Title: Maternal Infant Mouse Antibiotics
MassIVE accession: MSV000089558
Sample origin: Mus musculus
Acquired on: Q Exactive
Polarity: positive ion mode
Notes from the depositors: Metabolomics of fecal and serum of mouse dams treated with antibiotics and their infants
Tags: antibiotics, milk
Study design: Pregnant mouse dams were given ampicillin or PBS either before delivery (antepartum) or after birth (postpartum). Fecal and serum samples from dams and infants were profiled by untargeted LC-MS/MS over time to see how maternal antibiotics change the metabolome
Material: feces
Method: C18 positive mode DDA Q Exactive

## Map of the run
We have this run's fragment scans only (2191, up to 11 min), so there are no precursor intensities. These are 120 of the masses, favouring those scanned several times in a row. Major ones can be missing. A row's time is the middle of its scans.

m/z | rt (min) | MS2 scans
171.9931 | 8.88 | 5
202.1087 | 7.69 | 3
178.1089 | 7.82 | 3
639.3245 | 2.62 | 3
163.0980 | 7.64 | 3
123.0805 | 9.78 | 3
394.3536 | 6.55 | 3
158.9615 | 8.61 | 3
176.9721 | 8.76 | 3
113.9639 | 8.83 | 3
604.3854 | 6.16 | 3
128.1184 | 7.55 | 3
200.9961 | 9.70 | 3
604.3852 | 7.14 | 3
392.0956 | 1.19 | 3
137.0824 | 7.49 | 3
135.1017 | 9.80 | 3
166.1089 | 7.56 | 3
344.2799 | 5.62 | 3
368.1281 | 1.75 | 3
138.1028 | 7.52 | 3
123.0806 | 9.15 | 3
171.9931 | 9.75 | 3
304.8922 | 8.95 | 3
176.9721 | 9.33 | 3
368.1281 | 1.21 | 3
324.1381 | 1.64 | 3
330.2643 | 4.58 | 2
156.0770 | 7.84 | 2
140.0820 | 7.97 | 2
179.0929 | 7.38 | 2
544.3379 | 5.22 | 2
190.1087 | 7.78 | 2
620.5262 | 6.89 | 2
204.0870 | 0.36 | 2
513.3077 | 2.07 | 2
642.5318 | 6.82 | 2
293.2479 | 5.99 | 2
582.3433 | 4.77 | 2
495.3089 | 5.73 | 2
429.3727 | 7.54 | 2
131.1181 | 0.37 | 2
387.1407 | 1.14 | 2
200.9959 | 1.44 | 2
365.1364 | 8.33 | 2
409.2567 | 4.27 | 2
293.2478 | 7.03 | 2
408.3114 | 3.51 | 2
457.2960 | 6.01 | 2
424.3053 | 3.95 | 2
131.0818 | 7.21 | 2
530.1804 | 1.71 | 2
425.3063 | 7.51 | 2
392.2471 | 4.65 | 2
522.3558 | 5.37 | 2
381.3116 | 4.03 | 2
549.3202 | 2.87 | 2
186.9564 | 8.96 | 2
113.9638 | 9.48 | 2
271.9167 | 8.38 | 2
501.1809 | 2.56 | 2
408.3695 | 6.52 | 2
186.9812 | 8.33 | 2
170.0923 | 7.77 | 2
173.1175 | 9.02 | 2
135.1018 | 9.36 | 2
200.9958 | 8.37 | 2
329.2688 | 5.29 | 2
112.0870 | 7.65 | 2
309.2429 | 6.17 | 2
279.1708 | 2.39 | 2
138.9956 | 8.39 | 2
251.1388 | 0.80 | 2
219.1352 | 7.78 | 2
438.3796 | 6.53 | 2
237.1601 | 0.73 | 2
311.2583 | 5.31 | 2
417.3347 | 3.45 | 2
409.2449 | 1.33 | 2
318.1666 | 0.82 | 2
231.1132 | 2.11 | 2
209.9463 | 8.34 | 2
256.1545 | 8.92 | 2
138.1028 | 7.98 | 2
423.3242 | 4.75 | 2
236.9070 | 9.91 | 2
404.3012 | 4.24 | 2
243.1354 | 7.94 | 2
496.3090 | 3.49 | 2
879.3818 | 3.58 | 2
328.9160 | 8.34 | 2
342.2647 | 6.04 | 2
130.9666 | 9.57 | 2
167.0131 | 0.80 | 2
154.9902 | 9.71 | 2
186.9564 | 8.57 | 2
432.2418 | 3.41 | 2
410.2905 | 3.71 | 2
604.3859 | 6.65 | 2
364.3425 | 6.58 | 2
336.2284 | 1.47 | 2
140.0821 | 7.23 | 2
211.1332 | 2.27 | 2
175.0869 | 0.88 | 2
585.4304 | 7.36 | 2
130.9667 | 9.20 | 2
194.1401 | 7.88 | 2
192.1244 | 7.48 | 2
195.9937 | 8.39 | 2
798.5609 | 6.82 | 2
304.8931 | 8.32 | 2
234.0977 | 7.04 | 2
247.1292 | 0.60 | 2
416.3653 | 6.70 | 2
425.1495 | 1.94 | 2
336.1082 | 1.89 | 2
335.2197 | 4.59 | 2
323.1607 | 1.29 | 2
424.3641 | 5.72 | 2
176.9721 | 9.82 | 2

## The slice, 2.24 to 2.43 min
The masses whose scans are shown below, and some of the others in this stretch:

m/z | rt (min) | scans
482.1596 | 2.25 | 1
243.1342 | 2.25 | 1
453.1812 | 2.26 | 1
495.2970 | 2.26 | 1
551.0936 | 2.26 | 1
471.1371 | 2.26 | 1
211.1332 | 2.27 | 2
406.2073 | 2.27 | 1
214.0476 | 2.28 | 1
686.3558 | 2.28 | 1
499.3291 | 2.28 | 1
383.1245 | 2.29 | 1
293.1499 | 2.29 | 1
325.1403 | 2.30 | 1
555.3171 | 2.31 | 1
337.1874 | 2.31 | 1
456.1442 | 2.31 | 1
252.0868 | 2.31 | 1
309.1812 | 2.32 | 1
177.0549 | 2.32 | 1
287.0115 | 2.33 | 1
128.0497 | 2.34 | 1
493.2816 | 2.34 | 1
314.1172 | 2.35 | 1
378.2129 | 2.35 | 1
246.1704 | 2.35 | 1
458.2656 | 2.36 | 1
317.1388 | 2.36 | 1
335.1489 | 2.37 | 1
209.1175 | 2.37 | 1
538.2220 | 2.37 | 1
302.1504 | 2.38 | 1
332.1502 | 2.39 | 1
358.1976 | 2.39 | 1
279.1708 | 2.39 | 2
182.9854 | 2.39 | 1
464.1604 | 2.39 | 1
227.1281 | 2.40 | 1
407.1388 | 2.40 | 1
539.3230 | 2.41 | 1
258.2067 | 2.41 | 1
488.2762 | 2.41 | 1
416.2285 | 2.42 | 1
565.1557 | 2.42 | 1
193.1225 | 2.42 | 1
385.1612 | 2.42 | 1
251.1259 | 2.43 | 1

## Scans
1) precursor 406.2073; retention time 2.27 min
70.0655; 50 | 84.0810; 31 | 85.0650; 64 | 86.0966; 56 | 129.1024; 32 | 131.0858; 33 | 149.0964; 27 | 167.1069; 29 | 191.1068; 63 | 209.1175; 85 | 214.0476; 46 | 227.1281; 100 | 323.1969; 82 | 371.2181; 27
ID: Composition C18H32NO9+; not identified further.
Assigned peaks: 85.0650: C5H9O+ | 131.0858: C10H11+ | 149.0964: C10H13O+ | 167.1069: C10H15O2+ | 191.1068: C12H15O2+ | 209.1175: C12H17O3+ | 214.0476: C9H10O6+• | 227.1281: C12H19O4+

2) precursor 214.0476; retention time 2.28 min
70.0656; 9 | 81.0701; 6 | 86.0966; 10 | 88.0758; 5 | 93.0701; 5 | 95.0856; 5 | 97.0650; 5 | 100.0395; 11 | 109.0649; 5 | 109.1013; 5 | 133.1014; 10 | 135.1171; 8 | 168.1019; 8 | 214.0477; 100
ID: Best ion formula, uncertain: C10H9NNaO3+. Another ion of the same compound would help confirm this.

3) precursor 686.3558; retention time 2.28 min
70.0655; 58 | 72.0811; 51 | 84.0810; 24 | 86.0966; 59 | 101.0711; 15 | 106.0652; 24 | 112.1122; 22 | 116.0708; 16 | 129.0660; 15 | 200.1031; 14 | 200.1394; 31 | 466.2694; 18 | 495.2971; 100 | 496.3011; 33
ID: Small ions: 129.0660 C5H9N2O2+, 116.0708 C5H10NO2+, 112.1122 C7H14N+, 106.0652 C7H8N+, 101.0711 C4H9N2O+, 86.0966 C5H12N+, 84.0810 C5H10N+, 72.0811 C4H10N+, 70.0655 C4H8N+. Candidate ion formulas, none certain: C38H48N5O7+ 0.08.

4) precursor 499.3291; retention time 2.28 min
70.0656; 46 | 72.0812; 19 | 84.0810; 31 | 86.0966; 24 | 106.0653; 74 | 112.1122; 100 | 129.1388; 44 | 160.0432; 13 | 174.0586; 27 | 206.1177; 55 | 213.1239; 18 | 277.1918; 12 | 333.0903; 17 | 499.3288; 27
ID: Best ion formula, uncertain: C28H43N4O4+.
Candidates for C28H42N4O4 [M+H]+, with the chance of each: O=C(CCc1ccccc1O)NCCCNCCCCNCCCNC(=O)CCc1ccccc1O 0.11 | NCCCN(CCCCN(CCCN)C(=O)CCc1ccc(O)cc1)C(=O)CCc1ccc(O)cc1 (in silico) 0.05 | NCCCNCCCCN(CCCNC(=O)CCc1ccc(O)cc1)C(=O)CCc1ccc(O)cc1 (in silico) 0.03 | other 0.81
Assigned peaks: 70.0656: C4H8N+ | 72.0812: C4H10N+ | 84.0810: C5H10N+ | 86.0966: C5H12N+ | 106.0653: C7H8N+ | 112.1122: C7H14N+ | 129.1388: C7H17N2+ | 206.1177: C12H16NO2+ | 213.1239: C10H17N2O3+ | 277.1918: C16H25N2O2+ | 499.3288: C28H43N4O4+ (precursor)

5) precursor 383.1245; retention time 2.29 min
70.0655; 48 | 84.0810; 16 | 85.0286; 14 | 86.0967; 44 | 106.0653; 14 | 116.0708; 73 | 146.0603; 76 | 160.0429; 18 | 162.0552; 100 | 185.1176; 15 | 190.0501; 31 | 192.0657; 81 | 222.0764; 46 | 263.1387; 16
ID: Possibly a dimer of the ion at 192.0657. Candidate ion formulas, none certain: C20H19N2O6+ 0.83. If right, neutral C20H18N2O6, [M+H]+. If C20H19N2O6+: assigned ions: 222.0764 C11H12NO4+, 192.0657 C10H10NO3+, 190.0501 C10H8NO3+, 162.0552 C9H8NO2+, 146.0603 C9H8NO+, 116.0708 C5H10NO2+, 106.0653 C7H8N+, 85.0286 C4H5O2+, 84.0810 C5H10N+, 70.0655 C4H8N+.

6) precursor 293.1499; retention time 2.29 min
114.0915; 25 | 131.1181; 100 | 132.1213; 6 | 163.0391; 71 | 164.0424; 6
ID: C15H21N2O4+; most likely C15H20N2O4 as [M+H]+. No structure assigned. Class: Cinnamic acids and derivatives.
Candidates for C15H20N2O4 [M+H]+, with the chance of each: N-(4-acetamidobutyl)-3-(3,4-dihydroxyphenyl)prop-2-enamide, CC(=O)NCCCCNC(=O)C=Cc1ccc(O)c(O)c1 (in silico) 0.18 | other 0.82
Assigned peaks: 114.0915: C6H12NO+ | 131.1181: C6H15N2O+ | 163.0391: C9H7O3+

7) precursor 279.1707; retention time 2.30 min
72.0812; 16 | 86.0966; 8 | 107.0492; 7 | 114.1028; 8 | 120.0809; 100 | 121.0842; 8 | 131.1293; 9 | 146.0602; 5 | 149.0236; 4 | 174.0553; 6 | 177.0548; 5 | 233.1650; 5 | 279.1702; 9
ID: Tentatively Phenylalanylisoleucine, CCC(C)C(NC(=O)C(N)Cc1ccccc1)C(=O)O or a related isomer (C15H22N2O3, [M+H]+).
Candidates for C15H22N2O3 [M+H]+, with the chance of each: Phenylalanylisoleucine, CCC(C)C(NC(=O)C(N)Cc1ccccc1)C(=O)O 0.06 | COC(=O)C(NC(=O)C(N)Cc1ccccc1)C(C)C (in silico) 0.06 | CC(C)C(CC(=O)O)NC(=O)C(N)Cc1ccccc1 0.05 | H-Phe-Leu-OH, CC(C)CC(NC(=O)C(N)Cc1ccccc1)C(=O)O 0.04 | other 0.79
Assigned peaks: 72.0812: C4H10N+ | 86.0966: C5H12N+ | 107.0492: C7H7O+ | 120.0809: C8H10N+ | 146.0602: C9H8NO+ | 149.0236: C8H5O3+ | 177.0548: C10H9O3+ | 233.1650: C14H21N2O+ (loss of CH2O2) | 279.1702: C15H23N2O3+ (precursor)

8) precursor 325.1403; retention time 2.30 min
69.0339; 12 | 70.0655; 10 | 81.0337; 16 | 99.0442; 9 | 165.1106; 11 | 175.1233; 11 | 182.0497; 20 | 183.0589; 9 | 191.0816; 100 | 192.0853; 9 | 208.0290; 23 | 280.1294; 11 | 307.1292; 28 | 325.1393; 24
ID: Tentatively Quinoxalinedione + 2Methyl +, Cc1cc2[nH]c(=O)c(=O)n(CC(O)C(O)C(O)CO)c2cc1C or a related isomer (C15H20N2O6, [M+H]+). A better scan would help confirm this.
Candidates for C15H20N2O6 [M+H]+, with the chance of each: Quinoxalinedione + 2Methyl +, Cc1cc2[nH]c(=O)c(=O)n(CC(O)C(O)C(O)CO)c2cc1C 0.32 | Cc1cc2[nH]c(=O)c(=O)n(C(O)C(O)C(O)CCO)c2cc1C (in silico) 0.03 | other 0.65
Assigned peaks: 69.0339: C4H5O+ | 70.0655: C4H8N+ | 81.0337: C5H5O+ | 99.0442: C5H7O2+ | 175.1233: C11H15N2+ | 191.0816: C10H11N2O2+ | 307.1292: C15H19N2O5+ (loss of H2O) | 325.1393: C15H21N2O6+ (precursor)

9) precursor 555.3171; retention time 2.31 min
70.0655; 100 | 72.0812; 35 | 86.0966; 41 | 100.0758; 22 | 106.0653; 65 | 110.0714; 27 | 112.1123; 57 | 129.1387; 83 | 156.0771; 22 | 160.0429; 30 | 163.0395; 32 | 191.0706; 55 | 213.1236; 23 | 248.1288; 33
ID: Best ion formula, uncertain: C30H43N4O6+.
Candidates for C30H42N4O6 [M+H]+, with the chance of each: COc1ccc(C=CC(=O)N(CCCN)CCCCN(CCCN)C(=O)C=Cc2ccc(O)c(O)c2)cc1OC (in silico) 0.07 | COc1ccc(C=CC(=O)NCCCNCCCCNCCCNC(=O)C=Cc2ccc(O)c(O)c2)cc1OC (in silico) 0.03 | other 0.90
Assigned peaks: 70.0655: C4H8N+ | 72.0812: C4H10N+ | 86.0966: C5H12N+ | 100.0758: C5H10NO+ | 106.0653: C7H8N+ | 110.0714: C5H8N3+ | 112.1123: C7H14N+ | 129.1387: C7H17N2+ | 156.0771: C6H10N3O2+ | 163.0395: C9H7O3+ | 191.0706: C11H11O3+ | 213.1236: C10H17N2O3+ | 248.1288: C14H18NO3+

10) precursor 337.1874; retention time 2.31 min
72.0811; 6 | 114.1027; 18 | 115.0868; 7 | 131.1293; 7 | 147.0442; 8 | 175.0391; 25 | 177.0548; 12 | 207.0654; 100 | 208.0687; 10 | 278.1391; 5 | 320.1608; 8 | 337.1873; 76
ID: Likely Sinapoylagmatine, COc1cc(C=CC(=O)NCCCCN=C(N)N)cc(OC)c1O or a close isomer (C16H24N4O4, [M+H]+). Class: Cinnamic acids and derivatives.
Candidates for C16H24N4O4 [M+H]+, with the chance of each: Sinapoylagmatine, COc1cc(C=CC(=O)NCCCCN=C(N)N)cc(OC)c1O 0.33 | other 0.67
Assigned peaks: 72.0811: C4H10N+ | 114.1027: C5H12N3+ | 115.0868: C5H11N2O+ | 131.1293: C5H15N4+ | 147.0442: C9H7O2+ | 175.0391: C10H7O3+ | 177.0548: C10H9O3+ | 207.0654: C11H11O4+ | 278.1391: C15H20NO4+ (loss of CH5N3) | 320.1608: C16H22N3O4+ (loss of NH3) | 337.1873: C16H25N4O4+ (precursor)

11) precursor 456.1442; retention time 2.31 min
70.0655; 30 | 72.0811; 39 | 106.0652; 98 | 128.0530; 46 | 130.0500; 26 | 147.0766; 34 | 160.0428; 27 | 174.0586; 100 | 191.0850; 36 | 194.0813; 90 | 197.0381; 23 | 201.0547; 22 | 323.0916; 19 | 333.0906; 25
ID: Candidate ion formulas, none certain: C19H26N3O8S+ 0.74. If right, neutral C19H25N3O8S, [M+H]+. If C19H26N3O8S+: assigned product ions: 333.0906 C16H17N2O4S+, 323.0916 C11H19N2O7S+, 194.0813 C10H12NO3+, 174.0586 C7H12NO2S+, 160.0428 C6H10NO2S+, 147.0766 C5H11N2O3+, 130.0500 C5H8NO3+, 128.0530 C6H10NS+, 106.0652 C7H8N+, 72.0811 C4H10N+, 70.0655 C4H8N+.

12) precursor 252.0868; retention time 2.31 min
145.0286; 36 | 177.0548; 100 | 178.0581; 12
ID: Composition C12H14NO5+; not identified further.
Assigned peaks: 145.0286: C9H5O2+ | 177.0548: C10H9O3+ (loss of C2H5NO2)

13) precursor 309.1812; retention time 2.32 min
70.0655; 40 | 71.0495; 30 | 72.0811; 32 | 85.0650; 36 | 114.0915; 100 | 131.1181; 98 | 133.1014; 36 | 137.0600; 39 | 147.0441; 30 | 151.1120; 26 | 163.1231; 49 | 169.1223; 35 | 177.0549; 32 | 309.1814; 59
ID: C16H25N2O4+; most likely C16H24N2O4 as [M+H]+. No structure assigned. A better scan would help confirm this.
Candidates for C16H24N2O4 [M+H]+, with the chance of each: COc1cc(CCC(=O)NCCCCNC(C)=O)ccc1O (in silico) 0.10 | other 0.90
Assigned peaks: 70.0655: C4H8N+ | 71.0495: C4H7O+ | 72.0811: C4H10N+ | 85.0650: C5H9O+ | 114.0915: C6H12NO+ | 131.1181: C6H15N2O+ | 133.1014: C10H13+ | 137.0600: C8H9O2+ | 147.0441: C9H7O2+ | 151.1120: C10H15O+ | 163.1231: C10H15N2+ | 169.1223: C10H17O2+ | 177.0549: C10H9O3+ | 309.1814: C16H25N2O4+ (precursor)

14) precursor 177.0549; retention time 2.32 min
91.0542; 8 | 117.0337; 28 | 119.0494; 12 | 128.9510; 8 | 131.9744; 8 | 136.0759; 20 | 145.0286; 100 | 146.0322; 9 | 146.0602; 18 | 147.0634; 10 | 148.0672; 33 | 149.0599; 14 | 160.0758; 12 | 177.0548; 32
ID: C10H9O3+; most likely C10H8O3 as [M+H]+. No structure assigned.
Assigned peaks: 91.0542: C7H7+ (loss of C3H2O3) | 117.0337: C8H5O+ (loss of C2H4O2) | 119.0494: C8H7O+ (loss of C2H2O2) | 145.0286: C9H5O2+ (loss of CH4O) | 149.0599: C9H9O2+ (loss of CO) | 177.0548: C10H9O3+ (precursor)

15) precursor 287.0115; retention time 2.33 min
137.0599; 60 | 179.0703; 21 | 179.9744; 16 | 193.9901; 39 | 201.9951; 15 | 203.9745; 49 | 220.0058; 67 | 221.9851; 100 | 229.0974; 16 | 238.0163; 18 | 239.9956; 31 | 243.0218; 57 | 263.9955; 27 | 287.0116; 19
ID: Likely metal adduct ion.

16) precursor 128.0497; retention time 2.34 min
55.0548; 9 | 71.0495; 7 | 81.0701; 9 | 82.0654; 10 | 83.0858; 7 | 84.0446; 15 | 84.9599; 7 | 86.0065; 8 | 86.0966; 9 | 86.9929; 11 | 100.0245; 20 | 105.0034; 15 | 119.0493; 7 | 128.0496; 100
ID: Best ion formula, uncertain: C9H6N+. Another ion of the same compound would help confirm this.

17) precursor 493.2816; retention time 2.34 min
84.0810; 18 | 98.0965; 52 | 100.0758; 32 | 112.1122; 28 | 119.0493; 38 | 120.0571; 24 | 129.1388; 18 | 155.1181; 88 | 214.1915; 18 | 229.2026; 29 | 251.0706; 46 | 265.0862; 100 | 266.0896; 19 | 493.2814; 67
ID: Tentatively O=C1C2c3cc(ccc3OC2c2ccc(O)cc2)C2CC(O)=NCCCN1CCCCNCCCN2 or a related isomer (C28H36N4O4, [M+H]+).
Candidates for C28H36N4O4 [M+H]+, with the chance of each: O=C1C2c3cc(ccc3OC2c2ccc(O)cc2)C2CC(O)=NCCCN1CCCCNCCCN2 0.35 | O=C1CC2NCCCNCCCCN(CCCN1)C(=O)C=Cc1ccc(O)c(c1)Oc1ccc2cc1 0.12 | O=C1CC2NCCCNCCCCN(CCCN1)C(=O)C1c3c(cccc32)OC1c1ccc(O)cc1 0.11 | O=C1CC2NCCCCNCCCN(CCCN1)C(=O)C1c3cc2ccc3OC1c1ccc(O)cc1 0.06 | other 0.36
Assigned peaks: 84.0810: C5H10N+ | 98.0965: C6H12N+ | 100.0758: C5H10NO+ | 112.1122: C7H14N+ | 119.0493: C8H7O+ | 120.0571: C8H8O+• | 129.1388: C7H17N2+ | 155.1181: C8H15N2O+ | 214.1915: C11H24N3O+ | 229.2026: C11H25N4O+ | 251.0706: C16H11O3+ | 265.0862: C17H13O3+ | 493.2814: C28H37N4O4+ (precursor)

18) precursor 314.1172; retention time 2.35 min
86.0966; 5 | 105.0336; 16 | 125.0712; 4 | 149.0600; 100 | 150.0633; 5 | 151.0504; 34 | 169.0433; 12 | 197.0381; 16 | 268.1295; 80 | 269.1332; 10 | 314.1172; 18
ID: Candidate ion formulas, none certain: C13H20N3O4S+ 0.69. If right, neutral C13H19N3O4S, [M+H]+. If C13H20N3O4S+: fragments: 268.1295 C12H18N3O4+, 197.0381 C8H9N2O2S+, 169.0433 C7H9N2OS+, 151.0504 C7H7N2O2+, 149.0600 C9H9O2+, 125.0712 C6H9N2O+, 105.0336 C7H5O+, 86.0966 C5H12N+.

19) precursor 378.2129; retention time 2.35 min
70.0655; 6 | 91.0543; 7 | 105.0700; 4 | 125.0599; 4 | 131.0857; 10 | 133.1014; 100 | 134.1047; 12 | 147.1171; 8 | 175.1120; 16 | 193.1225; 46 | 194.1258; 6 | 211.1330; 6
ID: C17H32NO8+; most likely C17H28O8 as [M+NH4]+. No structure assigned.
Assigned peaks: 91.0543: C7H7+ | 105.0700: C8H9+ | 125.0599: C7H9O2+ | 131.0857: C10H11+ | 133.1014: C10H13+ | 147.1171: C11H15+ | 175.1120: C12H15O+ | 193.1225: C12H17O2+ | 211.1330: C12H19O3+

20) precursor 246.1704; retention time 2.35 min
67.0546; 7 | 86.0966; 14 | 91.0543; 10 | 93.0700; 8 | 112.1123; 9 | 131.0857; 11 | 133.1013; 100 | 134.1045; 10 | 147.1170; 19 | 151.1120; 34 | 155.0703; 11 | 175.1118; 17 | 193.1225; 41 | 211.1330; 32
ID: Composition C12H24NO4+; not identified further.
Assigned peaks: 67.0546: C5H7+ | 91.0543: C7H7+ | 93.0700: C7H9+ | 131.0857: C10H11+ | 133.1013: C10H13+ | 147.1170: C11H15+ | 151.1120: C10H15O+ | 175.1118: C12H15O+ | 193.1225: C12H17O2+ (loss of 2 H2O + NH3) | 211.1330: C12H19O3+ (loss of H2O + NH3)

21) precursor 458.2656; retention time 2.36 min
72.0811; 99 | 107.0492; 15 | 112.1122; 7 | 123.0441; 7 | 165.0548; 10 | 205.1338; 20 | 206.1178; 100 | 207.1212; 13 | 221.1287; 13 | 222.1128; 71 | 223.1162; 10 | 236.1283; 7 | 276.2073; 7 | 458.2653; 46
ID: C25H36N3O5+; most likely C25H35N3O5 as [M+H]+. No structure assigned. Class: Phenols.
Candidates for C25H35N3O5 [M+H]+, with the chance of each: NCCCCN(CCCNC(=O)CCc1ccc(O)cc1)C(=O)CCc1ccc(O)c(O)c1 (in silico) 0.10 | NCCCCN(CCCNC(=O)CCc1ccc(O)c(O)c1)C(=O)CCc1ccc(O)cc1 (in silico) 0.06 | other 0.84
Assigned peaks: 72.0811: C4H10N+ | 107.0492: C7H7O+ | 112.1122: C7H14N+ | 123.0441: C7H7O2+ | 165.0548: C9H9O3+ | 205.1338: C12H17N2O+ | 206.1178: C12H16NO2+ | 221.1287: C12H17N2O2+ | 222.1128: C12H16NO3+ | 236.1283: C13H18NO3+ | 276.2073: C16H26N3O+ | 458.2653: C25H36N3O5+ (precursor)

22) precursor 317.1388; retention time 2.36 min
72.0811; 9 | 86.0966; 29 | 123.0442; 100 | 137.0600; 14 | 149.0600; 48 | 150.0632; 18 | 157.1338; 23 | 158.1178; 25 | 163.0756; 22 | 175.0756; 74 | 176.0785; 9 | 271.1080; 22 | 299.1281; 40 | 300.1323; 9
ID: Neutral losses: H2O to 299.1281. Small ions: 158.1178 C8H16NO2+, 157.1338 C8H17N2O+, 137.0600 C8H9O2+, 123.0442 C7H7O2+, 86.0966 C5H12N+, 72.0811 C4H10N+.

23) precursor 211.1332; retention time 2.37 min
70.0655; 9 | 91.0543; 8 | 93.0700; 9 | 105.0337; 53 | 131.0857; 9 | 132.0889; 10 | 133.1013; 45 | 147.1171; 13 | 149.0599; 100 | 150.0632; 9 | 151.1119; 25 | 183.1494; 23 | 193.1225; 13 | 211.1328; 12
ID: Composition C12H19O3+; not identified further.
Assigned peaks: 91.0543: C7H7+ | 93.0700: C7H9+ | 105.0337: C7H5O+ | 131.0857: C10H11+ | 133.1013: C10H13+ (loss of C2H6O3) | 147.1171: C11H15+ (loss of CH2O2 + H2O) | 149.0599: C9H9O2+ | 151.1119: C10H15O+ (loss of C2H4O2) | 193.1225: C12H17O2+ (loss of H2O) | 211.1328: C12H19O3+ (precursor)

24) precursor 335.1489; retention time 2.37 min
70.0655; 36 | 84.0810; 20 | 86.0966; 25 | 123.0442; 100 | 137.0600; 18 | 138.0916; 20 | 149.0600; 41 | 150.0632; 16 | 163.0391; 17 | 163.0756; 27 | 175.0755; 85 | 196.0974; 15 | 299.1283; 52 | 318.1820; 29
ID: Neutral losses: 2 H2O to 299.1283. Small ions: 138.0916 C8H12NO+, 137.0600 C8H9O2+, 123.0442 C7H7O2+, 86.0966 C5H12N+, 84.0810 C5H10N+, 70.0655 C4H8N+.

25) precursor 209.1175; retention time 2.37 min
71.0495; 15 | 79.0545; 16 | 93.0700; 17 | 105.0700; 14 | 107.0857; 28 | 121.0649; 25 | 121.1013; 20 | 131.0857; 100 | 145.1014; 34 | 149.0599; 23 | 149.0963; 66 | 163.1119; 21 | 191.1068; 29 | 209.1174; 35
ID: Composition C12H17O3+; not identified further.
Assigned peaks: 71.0495: C4H7O+ | 79.0545: C6H7+ | 93.0700: C7H9+ | 105.0700: C8H9+ | 107.0857: C8H11+ | 121.0649: C8H9O+ (loss of C4H8O2) | 121.1013: C9H13+ (loss of C3H4O3) | 131.0857: C10H11+ (loss of C2H6O3) | 145.1014: C11H13+ (loss of CH2O2 + H2O) | 149.0599: C9H9O2+ (loss of C3H8O) | 149.0963: C10H13O+ (loss of C2H4O2) | 163.1119: C11H15O+ (loss of CH2O2) | 191.1068: C12H15O2+ (loss of H2O) | 209.1174: C12H17O3+ (precursor)

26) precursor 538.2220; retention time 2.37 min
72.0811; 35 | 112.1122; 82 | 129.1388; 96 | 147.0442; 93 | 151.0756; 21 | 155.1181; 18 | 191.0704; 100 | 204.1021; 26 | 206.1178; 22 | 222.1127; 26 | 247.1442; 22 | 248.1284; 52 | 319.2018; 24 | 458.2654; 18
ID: C25H36N3O8S+; most likely C25H35N3O8S as [M+H]+. No structure assigned. A better scan would help confirm this.
Assigned peaks: 72.0811: C4H10N+ | 112.1122: C7H14N+ | 129.1388: C7H17N2+ | 147.0442: C9H7O2+ | 151.0756: C9H11O2+ | 155.1181: C8H15N2O+ | 191.0704: C11H11O3+ | 204.1021: C12H14NO2+ | 206.1178: C12H16NO2+ | 222.1127: C12H16NO3+ | 247.1442: C14H19N2O2+ | 248.1284: C14H18NO3+ | 319.2018: C18H27N2O3+ | 458.2654: C25H36N3O5+ (loss of SO3)

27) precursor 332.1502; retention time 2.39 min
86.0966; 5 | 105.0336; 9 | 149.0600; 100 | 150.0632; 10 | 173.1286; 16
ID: Likely Diethylene glycol dibenzoate, O=C(OCCOCCOC(=O)c1ccccc1)c1ccccc1 or a close isomer (C18H18O5, [M+NH4]+). Class: Benzene and substituted derivatives.
Candidates for C18H18O5 [M+NH4]+, with the chance of each: Diethylene glycol dibenzoate, O=C(OCCOCCOC(=O)c1ccccc1)c1ccccc1 0.47 | other 0.53
Assigned peaks: 105.0336: C7H5O+ | 149.0600: C9H9O2+

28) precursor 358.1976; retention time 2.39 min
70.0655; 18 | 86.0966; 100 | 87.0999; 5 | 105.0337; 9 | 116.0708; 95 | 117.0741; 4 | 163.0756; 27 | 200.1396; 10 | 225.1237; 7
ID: C16H28N3O6+; most likely C16H27N3O6 as [M+H]+. No structure assigned. Class: Carboxylic acids and derivatives.
Assigned peaks: 70.0655: C4H8N+ | 86.0966: C5H12N+ | 105.0337: C7H5O+ | 116.0708: C5H10NO2+ | 163.0756: C10H11O2+ | 200.1396: C9H18N3O2+ | 225.1237: C11H17N2O3+

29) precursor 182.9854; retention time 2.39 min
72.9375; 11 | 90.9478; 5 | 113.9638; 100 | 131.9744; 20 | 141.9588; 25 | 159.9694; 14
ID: Likely inorganic or metal-containing ion.

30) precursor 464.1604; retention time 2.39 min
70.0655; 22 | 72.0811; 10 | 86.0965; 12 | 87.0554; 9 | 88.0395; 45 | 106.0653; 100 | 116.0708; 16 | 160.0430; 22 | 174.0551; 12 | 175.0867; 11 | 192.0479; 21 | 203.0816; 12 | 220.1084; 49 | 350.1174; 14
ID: C20H26N5O6S+; most likely C20H25N5O6S as [M+H]+. No structure assigned. Class: Peptidomimetics.
Candidates for C20H25N5O6S [M+H]+, with the chance of each: CC1(C)SC2C(NC(=O)C(NC(=O)C(N)CC(N)=O)c3ccccc3)C(=O)N2C1C(=O)O (in silico) 0.21 | other 0.79
Assigned peaks: 70.0655: C4H8N+ | 72.0811: C4H10N+ | 86.0965: C5H12N+ | 87.0554: C3H7N2O+ | 88.0395: C3H6NO2+ | 106.0653: C7H8N+ | 116.0708: C5H10NO2+ | 160.0430: C6H10NO2S+ | 174.0551: C10H8NO2+ | 175.0867: C10H11N2O+ | 192.0479: C10H10NOS+ | 203.0816: C11H11N2O2+ | 220.1084: C11H14N3O2+ | 350.1174: C16H20N3O4S+

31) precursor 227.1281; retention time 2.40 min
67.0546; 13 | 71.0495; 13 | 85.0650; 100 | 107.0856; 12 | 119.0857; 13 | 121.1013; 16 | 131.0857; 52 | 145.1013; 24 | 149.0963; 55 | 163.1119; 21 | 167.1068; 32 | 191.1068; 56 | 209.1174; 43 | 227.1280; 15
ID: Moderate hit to 12-hydroxyjasmonic acid, O=C(O)CC1CCC(=O)C1CC=CCCO; C12H18O4 as [M+H]+. The formula is firmer than the structure.
Assigned peaks: 67.0546: C5H7+ | 71.0495: C4H7O+ | 85.0650: C5H9O+ | 119.0857: C9H11+ | 131.0857: C10H11+ | 145.1013: C11H13+ | 149.0963: C10H13O+ (loss of C2H6O3) | 163.1119: C11H15O+ (loss of CH2O2 + H2O) | 167.1068: C10H15O2+ (loss of C2H4O2) | 191.1068: C12H15O2+ (loss of 2 H2O) | 209.1174: C12H17O3+ (loss of H2O) | 227.1280: C12H19O4+ (precursor)

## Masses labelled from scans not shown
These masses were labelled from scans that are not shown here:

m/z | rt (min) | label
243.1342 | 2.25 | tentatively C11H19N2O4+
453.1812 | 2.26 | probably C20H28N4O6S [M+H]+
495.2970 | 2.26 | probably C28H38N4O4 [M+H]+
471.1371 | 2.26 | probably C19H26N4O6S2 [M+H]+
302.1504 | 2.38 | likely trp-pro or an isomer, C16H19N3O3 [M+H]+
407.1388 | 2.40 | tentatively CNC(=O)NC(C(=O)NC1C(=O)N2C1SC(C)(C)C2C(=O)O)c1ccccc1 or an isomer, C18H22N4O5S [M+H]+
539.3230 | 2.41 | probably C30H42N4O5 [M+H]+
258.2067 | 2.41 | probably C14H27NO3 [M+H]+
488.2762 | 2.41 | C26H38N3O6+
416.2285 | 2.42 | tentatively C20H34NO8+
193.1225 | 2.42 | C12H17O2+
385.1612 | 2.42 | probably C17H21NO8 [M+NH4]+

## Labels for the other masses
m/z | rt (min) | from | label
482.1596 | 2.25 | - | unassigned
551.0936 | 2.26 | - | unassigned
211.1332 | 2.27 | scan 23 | C12H19O3+
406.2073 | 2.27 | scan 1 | C18H32NO9+
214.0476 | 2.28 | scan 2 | tentatively C10H9NNaO3+
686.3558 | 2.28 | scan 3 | unassigned
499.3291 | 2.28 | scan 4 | tentatively C28H43N4O4+
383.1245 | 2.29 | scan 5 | unassigned
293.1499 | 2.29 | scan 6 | probably C15H20N2O4 [M+H]+
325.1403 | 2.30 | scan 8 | tentatively Quinoxalinedione + 2Methyl + or an isomer, C15H20N2O6 [M+H]+
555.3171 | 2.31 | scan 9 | tentatively C30H43N4O6+
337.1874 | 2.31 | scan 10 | likely Sinapoylagmatine or an isomer, C16H24N4O4 [M+H]+
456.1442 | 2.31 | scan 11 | unassigned
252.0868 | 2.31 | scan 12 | C12H14NO5+
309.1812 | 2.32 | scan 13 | probably C16H24N2O4 [M+H]+
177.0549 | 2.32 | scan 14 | probably C10H8O3 [M+H]+
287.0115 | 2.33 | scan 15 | probably a metal adduct ion
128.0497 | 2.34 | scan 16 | tentatively C9H6N+
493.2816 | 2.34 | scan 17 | tentatively O=C1C2c3cc(ccc3OC2c2ccc(O)cc2)C2CC(O)=NCCCN1CCCCNCCCN2 or an isomer, C28H36N4O4 [M+H]+
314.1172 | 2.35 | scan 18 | unassigned
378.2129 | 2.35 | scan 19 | probably C17H28O8 [M+NH4]+
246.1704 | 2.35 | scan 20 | C12H24NO4+
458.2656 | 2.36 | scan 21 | probably C25H35N3O5 [M+H]+
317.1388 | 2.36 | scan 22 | unassigned
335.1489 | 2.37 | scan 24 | unassigned
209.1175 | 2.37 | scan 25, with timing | probably [M+H-H2O]+ of the molecule that gives 227.1281 (tentatively 12-hydroxyjasmonic acid or an isomer)
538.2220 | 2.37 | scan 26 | probably C25H35N3O8S [M+H]+
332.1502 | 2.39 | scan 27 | likely Diethylene glycol dibenzoate or an isomer, C18H18O5 [M+NH4]+, usually a lab contaminant
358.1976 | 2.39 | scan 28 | probably C16H27N3O6 [M+H]+
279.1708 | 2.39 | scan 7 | tentatively Phenylalanylisoleucine or an isomer, C15H22N2O3 [M+H]+
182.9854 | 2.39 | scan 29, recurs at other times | probably an inorganic or metal-containing ion (perhaps background, or a peak's tail)
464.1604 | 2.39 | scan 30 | probably C20H25N5O6S [M+H]+
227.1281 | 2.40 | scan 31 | tentatively 12-hydroxyjasmonic acid or an isomer, C12H18O4 [M+H]+
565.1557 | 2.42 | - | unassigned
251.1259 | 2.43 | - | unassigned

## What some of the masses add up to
- At 2.40 min, 2 masses probably come from one molecule, tentatively 12-hydroxyjasmonic acid or an isomer (C12H18O4): 227.1281 [M+H]+ and 209.1175 [M+H-H2O]+.